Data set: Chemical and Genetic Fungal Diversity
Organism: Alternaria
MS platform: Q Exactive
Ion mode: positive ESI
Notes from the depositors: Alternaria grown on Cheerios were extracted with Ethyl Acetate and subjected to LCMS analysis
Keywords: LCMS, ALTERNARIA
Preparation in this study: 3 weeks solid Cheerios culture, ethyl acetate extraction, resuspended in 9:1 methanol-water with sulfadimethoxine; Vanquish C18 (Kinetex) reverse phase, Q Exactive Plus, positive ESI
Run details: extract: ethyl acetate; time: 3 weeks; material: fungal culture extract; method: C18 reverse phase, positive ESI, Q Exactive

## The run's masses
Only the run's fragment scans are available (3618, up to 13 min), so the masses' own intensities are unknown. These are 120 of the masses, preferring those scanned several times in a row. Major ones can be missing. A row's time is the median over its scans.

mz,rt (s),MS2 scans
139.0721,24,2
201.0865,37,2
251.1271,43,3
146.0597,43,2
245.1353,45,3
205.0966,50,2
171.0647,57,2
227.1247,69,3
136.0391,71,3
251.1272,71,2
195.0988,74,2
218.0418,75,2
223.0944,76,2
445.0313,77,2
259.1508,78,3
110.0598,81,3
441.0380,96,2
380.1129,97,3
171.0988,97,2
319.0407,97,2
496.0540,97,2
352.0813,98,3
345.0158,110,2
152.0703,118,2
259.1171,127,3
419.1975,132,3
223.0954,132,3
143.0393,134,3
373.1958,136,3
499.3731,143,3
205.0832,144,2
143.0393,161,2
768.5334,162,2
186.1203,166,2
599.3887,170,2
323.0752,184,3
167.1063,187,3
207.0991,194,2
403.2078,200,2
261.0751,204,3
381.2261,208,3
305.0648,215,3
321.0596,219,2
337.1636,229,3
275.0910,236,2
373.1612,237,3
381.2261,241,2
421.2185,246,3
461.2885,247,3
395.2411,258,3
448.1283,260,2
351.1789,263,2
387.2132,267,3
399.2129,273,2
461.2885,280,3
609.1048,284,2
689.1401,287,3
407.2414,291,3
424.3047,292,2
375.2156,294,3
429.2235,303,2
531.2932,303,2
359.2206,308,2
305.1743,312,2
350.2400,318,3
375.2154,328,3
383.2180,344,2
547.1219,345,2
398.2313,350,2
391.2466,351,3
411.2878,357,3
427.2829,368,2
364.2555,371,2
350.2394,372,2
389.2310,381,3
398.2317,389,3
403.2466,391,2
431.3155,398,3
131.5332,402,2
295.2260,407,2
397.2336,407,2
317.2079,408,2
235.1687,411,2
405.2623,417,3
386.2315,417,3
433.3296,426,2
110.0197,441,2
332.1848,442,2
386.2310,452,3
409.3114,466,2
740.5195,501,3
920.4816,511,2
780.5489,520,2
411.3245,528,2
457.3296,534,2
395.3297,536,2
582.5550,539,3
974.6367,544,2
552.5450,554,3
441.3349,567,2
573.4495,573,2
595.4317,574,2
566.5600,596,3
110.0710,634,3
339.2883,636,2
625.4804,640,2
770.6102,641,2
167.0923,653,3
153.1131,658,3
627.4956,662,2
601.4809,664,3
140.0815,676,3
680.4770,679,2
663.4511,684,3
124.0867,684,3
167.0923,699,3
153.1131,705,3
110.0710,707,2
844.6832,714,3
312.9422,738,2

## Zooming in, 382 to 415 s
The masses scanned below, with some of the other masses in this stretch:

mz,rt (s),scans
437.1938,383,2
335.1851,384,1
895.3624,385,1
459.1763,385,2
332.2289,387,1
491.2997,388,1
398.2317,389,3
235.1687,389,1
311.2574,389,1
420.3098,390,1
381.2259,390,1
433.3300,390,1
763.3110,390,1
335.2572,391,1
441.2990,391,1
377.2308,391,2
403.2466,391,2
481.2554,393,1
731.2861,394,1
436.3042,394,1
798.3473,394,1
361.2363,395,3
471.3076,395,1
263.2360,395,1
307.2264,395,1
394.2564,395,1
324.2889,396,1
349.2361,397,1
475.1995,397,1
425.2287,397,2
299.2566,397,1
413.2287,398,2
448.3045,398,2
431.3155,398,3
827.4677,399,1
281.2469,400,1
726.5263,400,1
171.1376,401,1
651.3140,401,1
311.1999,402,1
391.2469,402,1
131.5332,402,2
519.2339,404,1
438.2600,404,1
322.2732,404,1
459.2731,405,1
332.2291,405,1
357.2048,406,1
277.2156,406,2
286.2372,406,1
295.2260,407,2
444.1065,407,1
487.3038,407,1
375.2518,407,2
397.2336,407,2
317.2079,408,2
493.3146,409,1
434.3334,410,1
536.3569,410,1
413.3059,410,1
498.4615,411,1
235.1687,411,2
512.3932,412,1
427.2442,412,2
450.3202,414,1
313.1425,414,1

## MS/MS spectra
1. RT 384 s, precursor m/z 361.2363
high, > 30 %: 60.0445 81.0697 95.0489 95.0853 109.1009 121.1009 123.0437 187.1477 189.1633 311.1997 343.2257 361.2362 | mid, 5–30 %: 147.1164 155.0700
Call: Composition C22H33O4+; not identified further. Class: Prenol lipids.
Fragment ions:
  361.2362 = precursor
  343.2257 = C22H31O3+ (loss of H2O)
  311.1997 = C21H27O2+
  189.1633 = C14H21+
  187.1477 = C14H19+
  155.0700 = C8H11O3+
  147.1164 = C11H15+
  123.0437 = C7H7O2+
  109.1009 = C8H13+
  95.0853 = C7H11+
  95.0489 = C6H7O+
  81.0697 = C6H9+

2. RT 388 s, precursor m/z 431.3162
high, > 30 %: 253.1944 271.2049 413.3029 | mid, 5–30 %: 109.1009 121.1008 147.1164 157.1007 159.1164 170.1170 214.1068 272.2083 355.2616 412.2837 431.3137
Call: Likely formula C27H42O4 ([M+H]+, ion C27H43O4+).
Fragment ions:
  431.3137 = precursor
  413.3029 = C27H41O3+ (loss of H2O)
  355.2616 = C24H35O2+ (loss of C3H8O2)
  271.2049 = C19H27O+
  253.1944 = C19H25+
  159.1164 = C12H15+
  157.1007 = C12H13+
  147.1164 = C11H15+
  109.1009 = C8H13+

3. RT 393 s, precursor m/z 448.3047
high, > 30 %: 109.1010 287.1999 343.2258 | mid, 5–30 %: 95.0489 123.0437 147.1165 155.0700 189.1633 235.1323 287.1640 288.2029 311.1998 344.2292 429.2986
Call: Likely formula C26H38O5 ([M+NH4]+, ion C26H42NO5+). Class: Prenol lipids.
Fragment ions:
  343.2258 = C22H31O3+
  287.1999 = C19H27O2+
  287.1640 = C18H23O3+
  235.1323 = C14H19O3+
  189.1633 = C14H21+
  155.0700 = C8H11O3+
  147.1165 = C11H15+
  123.0437 = C7H7O2+
  109.1010 = C8H13+
  95.0489 = C6H7O+

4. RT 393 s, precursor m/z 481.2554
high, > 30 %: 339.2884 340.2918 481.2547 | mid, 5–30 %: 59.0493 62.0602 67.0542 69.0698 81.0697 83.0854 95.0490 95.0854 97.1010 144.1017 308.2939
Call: Composition C27H38NaO6+; not identified further. This ion alone may not settle the call. Much of the strong signal is not assigned to this ion.

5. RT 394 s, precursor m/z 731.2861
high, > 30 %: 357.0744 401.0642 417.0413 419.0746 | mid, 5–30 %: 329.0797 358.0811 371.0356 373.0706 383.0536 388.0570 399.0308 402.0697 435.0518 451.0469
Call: Ranked ion formulas (unconfirmed): C35H48NaO15+, score 0.35. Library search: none.

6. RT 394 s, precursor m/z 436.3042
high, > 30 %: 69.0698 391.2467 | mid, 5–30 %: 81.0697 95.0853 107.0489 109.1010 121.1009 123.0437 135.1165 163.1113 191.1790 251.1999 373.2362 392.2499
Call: Likely formula C25H38O5 ([M+NH4]+, ion C25H42NO5+).
Fragment ions:
  391.2467 = C23H35O5+ (loss of C2H7N)
  373.2362 = C23H33O4+
  251.1999 = C16H27O2+
  191.1790 = C14H23+
  163.1113 = C11H15O+
  135.1165 = C10H15+
  123.0437 = C7H7O2+
  109.1010 = C8H13+
  107.0489 = C7H7O+
  95.0853 = C7H11+
  81.0697 = C6H9+
  69.0698 = C5H9+

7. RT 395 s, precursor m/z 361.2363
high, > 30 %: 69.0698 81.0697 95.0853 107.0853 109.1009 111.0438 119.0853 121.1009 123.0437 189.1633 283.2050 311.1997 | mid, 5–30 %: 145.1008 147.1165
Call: Composition C22H33O4+; not identified further.
Fragment ions:
  311.1997 = C21H27O2+
  283.2050 = C20H27O+ (loss of C2H6O3)
  189.1633 = C14H21+
  147.1165 = C11H15+
  145.1008 = C11H13+
  123.0437 = C7H7O2+
  119.0853 = C9H11+
  111.0438 = C6H7O2+
  109.1009 = C8H13+
  107.0853 = C8H11+
  95.0853 = C7H11+
  81.0697 = C6H9+
  69.0698 = C5H9+

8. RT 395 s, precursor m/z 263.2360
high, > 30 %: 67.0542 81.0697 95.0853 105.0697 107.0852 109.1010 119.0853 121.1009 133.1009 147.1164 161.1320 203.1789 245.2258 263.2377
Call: Composition C18H31O+; not identified further.
Fragment ions:
  263.2377 = precursor
  245.2258 = C18H29+ (loss of H2O)
  203.1789 = C15H23+ (loss of C3H8O)
  161.1320 = C12H17+
  147.1164 = C11H15+
  133.1009 = C10H13+
  119.0853 = C9H11+
  109.1010 = C8H13+
  107.0852 = C8H11+
  105.0697 = C8H9+
  95.0853 = C7H11+
  81.0697 = C6H9+
  67.0542 = C5H7+

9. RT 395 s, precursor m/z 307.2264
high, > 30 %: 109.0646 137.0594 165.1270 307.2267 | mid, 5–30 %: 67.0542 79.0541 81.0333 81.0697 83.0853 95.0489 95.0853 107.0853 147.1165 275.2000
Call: Composition C19H31O3+; not identified further.
Fragment ions:
  307.2267 = precursor
  275.2000 = C18H27O2+ (loss of CH4O)
  165.1270 = C11H17O+
  147.1165 = C11H15+
  137.0594 = C8H9O2+
  109.0646 = C7H9O+
  107.0853 = C8H11+
  95.0853 = C7H11+
  95.0489 = C6H7O+
  83.0853 = C6H11+
  81.0697 = C6H9+
  81.0333 = C5H5O+
  79.0541 = C6H7+
  67.0542 = C5H7+

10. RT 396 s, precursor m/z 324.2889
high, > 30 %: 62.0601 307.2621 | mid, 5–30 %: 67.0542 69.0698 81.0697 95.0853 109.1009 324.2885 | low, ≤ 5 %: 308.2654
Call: [M+H]+ of NAE 18:2, C20H37NO2.
Fragment ions:
  324.2885 = precursor
  307.2621 = C20H35O2+ (loss of NH3)
  109.1009 = C8H13+
  95.0853 = C7H11+
  81.0697 = C6H9+
  69.0698 = C5H9+
  67.0542 = C5H7+
  62.0601 = C2H8NO+

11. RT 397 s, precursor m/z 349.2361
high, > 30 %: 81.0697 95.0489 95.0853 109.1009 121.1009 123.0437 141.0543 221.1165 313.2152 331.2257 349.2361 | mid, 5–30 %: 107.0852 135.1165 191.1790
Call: Likely formula C21H32O4 ([M+H]+, ion C21H33O4+).
Fragment ions:
  349.2361 = precursor
  331.2257 = C21H31O3+ (loss of H2O)
  313.2152 = C21H29O2+ (loss of 2 H2O)
  221.1165 = C13H17O3+
  191.1790 = C14H23+
  141.0543 = C7H9O3+
  135.1165 = C10H15+
  123.0437 = C7H7O2+
  109.1009 = C8H13+
  107.0852 = C8H11+
  95.0853 = C7H11+
  95.0489 = C6H7O+
  81.0697 = C6H9+

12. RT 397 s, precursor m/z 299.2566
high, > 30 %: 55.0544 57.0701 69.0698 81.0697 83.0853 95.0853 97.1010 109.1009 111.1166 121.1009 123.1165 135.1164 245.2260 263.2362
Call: Composition C18H35O3+; not identified further.
Fragment ions:
  263.2362 = C18H31O+ (loss of 2 H2O)
  245.2260 = C18H29+ (loss of 3 H2O)
  135.1164 = C10H15+
  123.1165 = C9H15+
  111.1166 = C8H15+
  109.1009 = C8H13+
  97.1010 = C7H13+
  95.0853 = C7H11+
  83.0853 = C6H11+
  81.0697 = C6H9+
  69.0698 = C5H9+
  57.0701 = C4H9+
  55.0544 = C4H7+

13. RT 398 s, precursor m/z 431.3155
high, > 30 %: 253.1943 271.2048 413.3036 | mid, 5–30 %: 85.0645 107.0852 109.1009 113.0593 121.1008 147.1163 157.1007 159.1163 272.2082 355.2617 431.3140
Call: Likely formula C27H42O4 ([M+H]+, ion C27H43O4+). Class: Steroids and steroid derivatives.
Fragment ions:
  431.3140 = precursor
  413.3036 = C27H41O3+ (loss of H2O)
  355.2617 = C24H35O2+ (loss of C3H8O2)
  271.2048 = C19H27O+
  253.1943 = C19H25+
  159.1163 = C12H15+
  157.1007 = C12H13+
  147.1163 = C11H15+
  113.0593 = C6H9O2+
  109.1009 = C8H13+
  107.0852 = C8H11+
  85.0645 = C5H9O+

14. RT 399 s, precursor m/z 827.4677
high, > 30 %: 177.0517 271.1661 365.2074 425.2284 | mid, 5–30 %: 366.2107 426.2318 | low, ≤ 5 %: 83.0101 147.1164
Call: Composition C48H68NaO10+; not identified further.
Fragment ions:
  425.2284 = C24H34NaO5+
  365.2074 = C22H30NaO3+
  271.1661 = C16H24NaO2+
  177.0517 = C8H10NaO3+
  147.1164 = C11H15+
  83.0101 = C2H4NaO2+

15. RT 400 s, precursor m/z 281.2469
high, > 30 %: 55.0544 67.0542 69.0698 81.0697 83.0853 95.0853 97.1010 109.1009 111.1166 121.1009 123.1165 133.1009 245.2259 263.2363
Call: Composition C18H33O2+; not identified further.
Fragment ions:
  263.2363 = C18H31O+ (loss of H2O)
  245.2259 = C18H29+ (loss of 2 H2O)
  133.1009 = C10H13+
  123.1165 = C9H15+
  111.1166 = C8H15+
  109.1009 = C8H13+
  97.1010 = C7H13+
  95.0853 = C7H11+
  83.0853 = C6H11+
  81.0697 = C6H9+
  69.0698 = C5H9+
  67.0542 = C5H7+
  55.0544 = C4H7+

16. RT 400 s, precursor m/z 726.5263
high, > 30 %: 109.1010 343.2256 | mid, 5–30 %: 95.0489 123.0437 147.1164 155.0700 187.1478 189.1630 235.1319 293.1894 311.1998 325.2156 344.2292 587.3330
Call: By mass alone: 155.0700 C8H11O3+, 147.1164 C11H15+, 123.0437 C7H7O2+, 109.1010 C8H13+, 95.0489 C6H7O+. No formula scored well. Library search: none.

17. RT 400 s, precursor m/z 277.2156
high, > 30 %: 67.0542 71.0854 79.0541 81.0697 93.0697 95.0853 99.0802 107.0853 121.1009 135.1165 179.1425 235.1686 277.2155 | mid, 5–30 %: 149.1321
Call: Composition C18H29O2+; not identified further.
Fragment ions:
  277.2155 = precursor
  235.1686 = C15H23O2+ (loss of C3H6)
  179.1425 = C12H19O+ (loss of C6H10O)
  149.1321 = C11H17+
  135.1165 = C10H15+
  107.0853 = C8H11+
  99.0802 = C6H11O+
  95.0853 = C7H11+
  93.0697 = C7H9+
  81.0697 = C6H9+
  79.0541 = C6H7+
  71.0854 = C5H11+
  67.0542 = C5H7+

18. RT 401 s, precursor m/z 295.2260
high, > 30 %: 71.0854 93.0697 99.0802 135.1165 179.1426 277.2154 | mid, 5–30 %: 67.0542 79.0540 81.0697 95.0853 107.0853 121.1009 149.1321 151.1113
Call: [M+H]+ of FA 18:3;O, C18H30O3; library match, given at the level the spectrum supports.
Fragment ions:
  277.2154 = C18H29O2+ (loss of H2O)
  179.1426 = C12H19O+
  151.1113 = C10H15O+
  149.1321 = C11H17+
  135.1165 = C10H15+
  107.0853 = C8H11+
  99.0802 = C6H11O+
  95.0853 = C7H11+
  93.0697 = C7H9+
  81.0697 = C6H9+
  79.0540 = C6H7+
  71.0854 = C5H11+
  67.0542 = C5H7+

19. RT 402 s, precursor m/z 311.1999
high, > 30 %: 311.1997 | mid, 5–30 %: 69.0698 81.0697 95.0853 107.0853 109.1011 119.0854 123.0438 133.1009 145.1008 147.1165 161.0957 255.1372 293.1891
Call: Composition C21H27O2+; not identified further.
Fragment ions:
  311.1997 = precursor
  293.1891 = C21H25O+ (loss of H2O)
  255.1372 = C17H19O2+ (loss of C4H8)
  161.0957 = C11H13O+
  147.1165 = C11H15+
  145.1008 = C11H13+
  133.1009 = C10H13+
  123.0438 = C7H7O2+
  119.0854 = C9H11+
  109.1011 = C8H13+
  107.0853 = C8H11+
  95.0853 = C7H11+
  81.0697 = C6H9+
  69.0698 = C5H9+

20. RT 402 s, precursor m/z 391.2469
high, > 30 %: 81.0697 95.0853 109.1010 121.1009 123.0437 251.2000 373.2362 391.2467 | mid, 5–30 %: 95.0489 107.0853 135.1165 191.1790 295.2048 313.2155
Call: Composition C23H35O5+; not identified further. Class: Prenol lipids.
Fragment ions:
  391.2467 = precursor
  373.2362 = C23H33O4+ (loss of H2O)
  313.2155 = C21H29O2+ (loss of C2H6O3)
  295.2048 = C21H27O+
  251.2000 = C16H27O2+
  191.1790 = C14H23+
  135.1165 = C10H15+
  123.0437 = C7H7O2+
  109.1010 = C8H13+
  107.0853 = C8H11+
  95.0853 = C7H11+
  95.0489 = C6H7O+
  81.0697 = C6H9+

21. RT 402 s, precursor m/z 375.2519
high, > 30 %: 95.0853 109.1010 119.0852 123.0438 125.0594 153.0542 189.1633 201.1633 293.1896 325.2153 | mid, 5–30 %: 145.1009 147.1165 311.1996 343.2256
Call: Composition C23H35O4+; not identified further.
Fragment ions:
  343.2256 = C22H31O3+ (loss of CH4O)
  325.2153 = C22H29O2+
  311.1996 = C21H27O2+
  293.1896 = C21H25O+
  201.1633 = C15H21+
  189.1633 = C14H21+
  153.0542 = C8H9O3+
  147.1165 = C11H15+
  145.1009 = C11H13+
  125.0594 = C7H9O2+
  123.0438 = C7H7O2+
  119.0852 = C9H11+
  109.1010 = C8H13+
  95.0853 = C7H11+

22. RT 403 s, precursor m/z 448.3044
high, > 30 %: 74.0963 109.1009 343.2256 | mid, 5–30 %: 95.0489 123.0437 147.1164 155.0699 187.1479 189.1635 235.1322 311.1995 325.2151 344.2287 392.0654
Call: Composition C26H42NO5+; not identified further.
Fragment ions:
  343.2256 = C22H31O3+
  235.1322 = C14H19O3+
  189.1635 = C14H21+
  187.1479 = C14H19+
  155.0699 = C8H11O3+
  147.1164 = C11H15+
  123.0437 = C7H7O2+
  109.1009 = C8H13+
  95.0489 = C6H7O+

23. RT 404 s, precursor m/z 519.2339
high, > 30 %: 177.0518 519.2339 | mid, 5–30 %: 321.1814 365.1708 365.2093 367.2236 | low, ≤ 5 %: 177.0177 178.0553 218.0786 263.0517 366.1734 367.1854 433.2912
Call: Likely formula C29H36O7 ([M+Na]+, ion C29H36NaO7+).
Fragment ions:
  519.2339 = precursor
  367.2236 = C22H32NaO3+
  365.2093 = C24H29O3+
  365.1708 = C21H26NaO4+
  321.1814 = C20H26NaO2+
  263.0517 = C11H12NaO6+
  177.0518 = C8H10NaO3+
  177.0177 = C9H5O4+

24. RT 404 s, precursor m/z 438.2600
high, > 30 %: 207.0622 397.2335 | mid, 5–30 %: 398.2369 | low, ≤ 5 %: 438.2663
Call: Likely formula C25H37NO4 ([M+Na]+, ion C25H37NNaO4+). This ion alone may not settle the call.
Fragment ions:
  397.2335 = C23H34NaO4+ (loss of C2H3N)
  207.0622 = C9H12NaO4+

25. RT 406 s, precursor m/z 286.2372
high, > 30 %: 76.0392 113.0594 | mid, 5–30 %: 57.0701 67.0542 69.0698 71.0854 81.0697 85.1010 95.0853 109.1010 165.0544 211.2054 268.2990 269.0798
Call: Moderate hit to Gly-C14:0, CCCCCCCCCCCCCC(=O)NCC(=O)O; C16H31NO3 as [M+H]+. The formula is firmer than the structure. Chain isomers are possible.
Fragment ions:
  109.1010 = C8H13+
  95.0853 = C7H11+
  85.1010 = C6H13+
  81.0697 = C6H9+
  76.0392 = C2H6NO2+
  71.0854 = C5H11+
  69.0698 = C5H9+
  67.0542 = C5H7+
  57.0701 = C4H9+

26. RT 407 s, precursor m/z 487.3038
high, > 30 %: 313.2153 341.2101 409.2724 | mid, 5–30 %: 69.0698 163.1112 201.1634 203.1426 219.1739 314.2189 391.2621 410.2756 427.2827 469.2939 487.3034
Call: Composition C29H43O6+; not identified further.
Fragment ions:
  487.3034 = precursor
  469.2939 = C29H41O5+ (loss of H2O)
  427.2827 = C27H39O4+ (loss of C2H4O2)
  409.2724 = C27H37O3+ (loss of C2H6O3)
  391.2621 = C27H35O2+
  341.2101 = C22H29O3+
  313.2153 = C21H29O2+
  219.1739 = C15H23O+
  203.1426 = C14H19O+
  201.1634 = C15H21+
  163.1112 = C11H15O+
  69.0698 = C5H9+

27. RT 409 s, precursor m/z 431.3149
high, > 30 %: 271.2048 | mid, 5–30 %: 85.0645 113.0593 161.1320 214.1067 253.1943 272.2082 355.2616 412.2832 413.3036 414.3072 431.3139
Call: Composition C27H43O4+; not identified further.
Fragment ions:
  431.3139 = precursor
  413.3036 = C27H41O3+ (loss of H2O)
  355.2616 = C24H35O2+ (loss of C3H8O2)
  271.2048 = C19H27O+
  253.1943 = C19H25+
  161.1320 = C12H17+
  113.0593 = C6H9O2+
  85.0645 = C5H9O+

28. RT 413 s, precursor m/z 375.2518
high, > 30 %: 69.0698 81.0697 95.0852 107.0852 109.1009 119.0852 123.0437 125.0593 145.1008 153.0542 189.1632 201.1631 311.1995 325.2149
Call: Composition C23H35O4+; not identified further.
Fragment ions:
  325.2149 = C22H29O2+
  311.1995 = C21H27O2+
  201.1631 = C15H21+
  189.1632 = C14H21+
  153.0542 = C8H9O3+
  145.1008 = C11H13+
  125.0593 = C7H9O2+
  123.0437 = C7H7O2+
  119.0852 = C9H11+
  109.1009 = C8H13+
  107.0852 = C8H11+
  95.0852 = C7H11+
  81.0697 = C6H9+
  69.0698 = C5H9+

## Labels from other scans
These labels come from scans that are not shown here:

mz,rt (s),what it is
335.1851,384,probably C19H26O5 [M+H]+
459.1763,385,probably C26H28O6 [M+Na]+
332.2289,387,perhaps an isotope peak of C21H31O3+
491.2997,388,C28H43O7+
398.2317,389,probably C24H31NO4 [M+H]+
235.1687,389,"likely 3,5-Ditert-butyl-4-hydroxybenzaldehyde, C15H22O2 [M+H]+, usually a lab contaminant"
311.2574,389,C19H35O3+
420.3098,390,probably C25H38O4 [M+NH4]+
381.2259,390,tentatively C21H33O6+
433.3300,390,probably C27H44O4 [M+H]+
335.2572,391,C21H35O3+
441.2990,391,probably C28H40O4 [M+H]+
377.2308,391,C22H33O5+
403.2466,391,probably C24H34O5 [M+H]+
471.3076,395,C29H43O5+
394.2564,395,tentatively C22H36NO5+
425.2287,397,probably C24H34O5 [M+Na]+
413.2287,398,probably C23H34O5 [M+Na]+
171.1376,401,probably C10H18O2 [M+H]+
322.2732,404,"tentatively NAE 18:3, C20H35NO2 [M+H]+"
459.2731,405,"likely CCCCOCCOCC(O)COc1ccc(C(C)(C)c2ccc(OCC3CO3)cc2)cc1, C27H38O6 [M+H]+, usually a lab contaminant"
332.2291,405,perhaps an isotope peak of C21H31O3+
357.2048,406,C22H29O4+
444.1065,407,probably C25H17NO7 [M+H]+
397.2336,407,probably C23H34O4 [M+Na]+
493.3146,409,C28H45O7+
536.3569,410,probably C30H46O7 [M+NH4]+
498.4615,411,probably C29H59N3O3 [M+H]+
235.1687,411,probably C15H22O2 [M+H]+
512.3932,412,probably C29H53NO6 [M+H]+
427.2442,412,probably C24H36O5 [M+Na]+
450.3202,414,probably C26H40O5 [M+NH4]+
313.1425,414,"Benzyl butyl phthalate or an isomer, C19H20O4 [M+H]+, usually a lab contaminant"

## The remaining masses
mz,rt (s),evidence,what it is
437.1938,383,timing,probably [M+H]+ of the molecule that gives 459.1763 (C26H28O6)
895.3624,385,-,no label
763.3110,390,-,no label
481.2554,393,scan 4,probably C27H38NaO6+ (the spectrum may be mixed)
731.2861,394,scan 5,no label
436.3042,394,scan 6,probably C25H38O5 [M+NH4]+
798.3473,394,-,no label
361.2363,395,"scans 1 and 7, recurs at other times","C22H33O4+ (perhaps background, or a peak's tail)"
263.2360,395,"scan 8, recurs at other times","C18H31O+ (perhaps background, or a peak's tail)"
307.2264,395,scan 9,C19H31O3+
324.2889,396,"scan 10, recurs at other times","NAE 18:2, C20H37NO2 [M+H]+ (perhaps background, or a peak's tail)"
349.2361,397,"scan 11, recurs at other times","probably C21H32O4 [M+H]+ (perhaps background, or a peak's tail)"
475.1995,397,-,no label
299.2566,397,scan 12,C18H35O3+
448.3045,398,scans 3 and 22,probably C26H38O5 [M+NH4]+
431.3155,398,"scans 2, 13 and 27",probably C27H42O4 [M+H]+
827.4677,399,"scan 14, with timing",probably [2M+Na]+ of the molecule that gives 425.2287 (C24H34O5)
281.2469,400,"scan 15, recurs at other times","C18H33O2+ (perhaps background, or a peak's tail)"
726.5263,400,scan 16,no label
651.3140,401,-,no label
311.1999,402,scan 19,C21H27O2+
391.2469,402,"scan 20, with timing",probably [M+H]+ of the molecule that gives 413.2287 (C23H34O5)
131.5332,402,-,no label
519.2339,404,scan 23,probably C29H36O7 [M+Na]+
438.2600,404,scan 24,probably C25H37NO4 [M+Na]+
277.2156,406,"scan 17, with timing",probably [M+H-H2O]+ of the molecule that gives 295.2260 (putatively FA 18:3;O)
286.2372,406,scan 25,"tentatively Gly-C14:0 or an isomer, C16H31NO3 [M+H]+"
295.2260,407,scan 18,"putatively FA 18:3;O, C18H30O3 [M+H]+"
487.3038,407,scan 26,C29H43O6+
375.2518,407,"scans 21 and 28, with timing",probably [M+H]+ of the molecule that gives 397.2336 (C23H34O4)
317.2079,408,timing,probably [M+Na]+ of the molecule that gives 295.2260 (putatively FA 18:3;O)
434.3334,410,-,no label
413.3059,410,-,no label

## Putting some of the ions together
- At 385 s, 2 masses probably come from one molecule, C26H28O6: 459.1763 [M+Na]+ and 437.1938 [M+H]+.
- At 397 s, 2 masses probably come from one molecule, C24H34O5: 425.2287 [M+Na]+ and 827.4677 [2M+Na]+.
- At 398 s, 2 masses probably come from one molecule, C23H34O5: 413.2287 [M+Na]+ and 391.2469 [M+H]+.
- At 407 s, 3 masses probably come from one molecule, putatively FA 18:3;O (C18H30O3): 295.2260 [M+H]+, 317.2079 [M+Na]+ and 277.2156 [M+H-H2O]+.
- At 407 s, 2 masses probably come from one molecule, C23H34O4: 397.2336 [M+Na]+ and 375.2518 [M+H]+.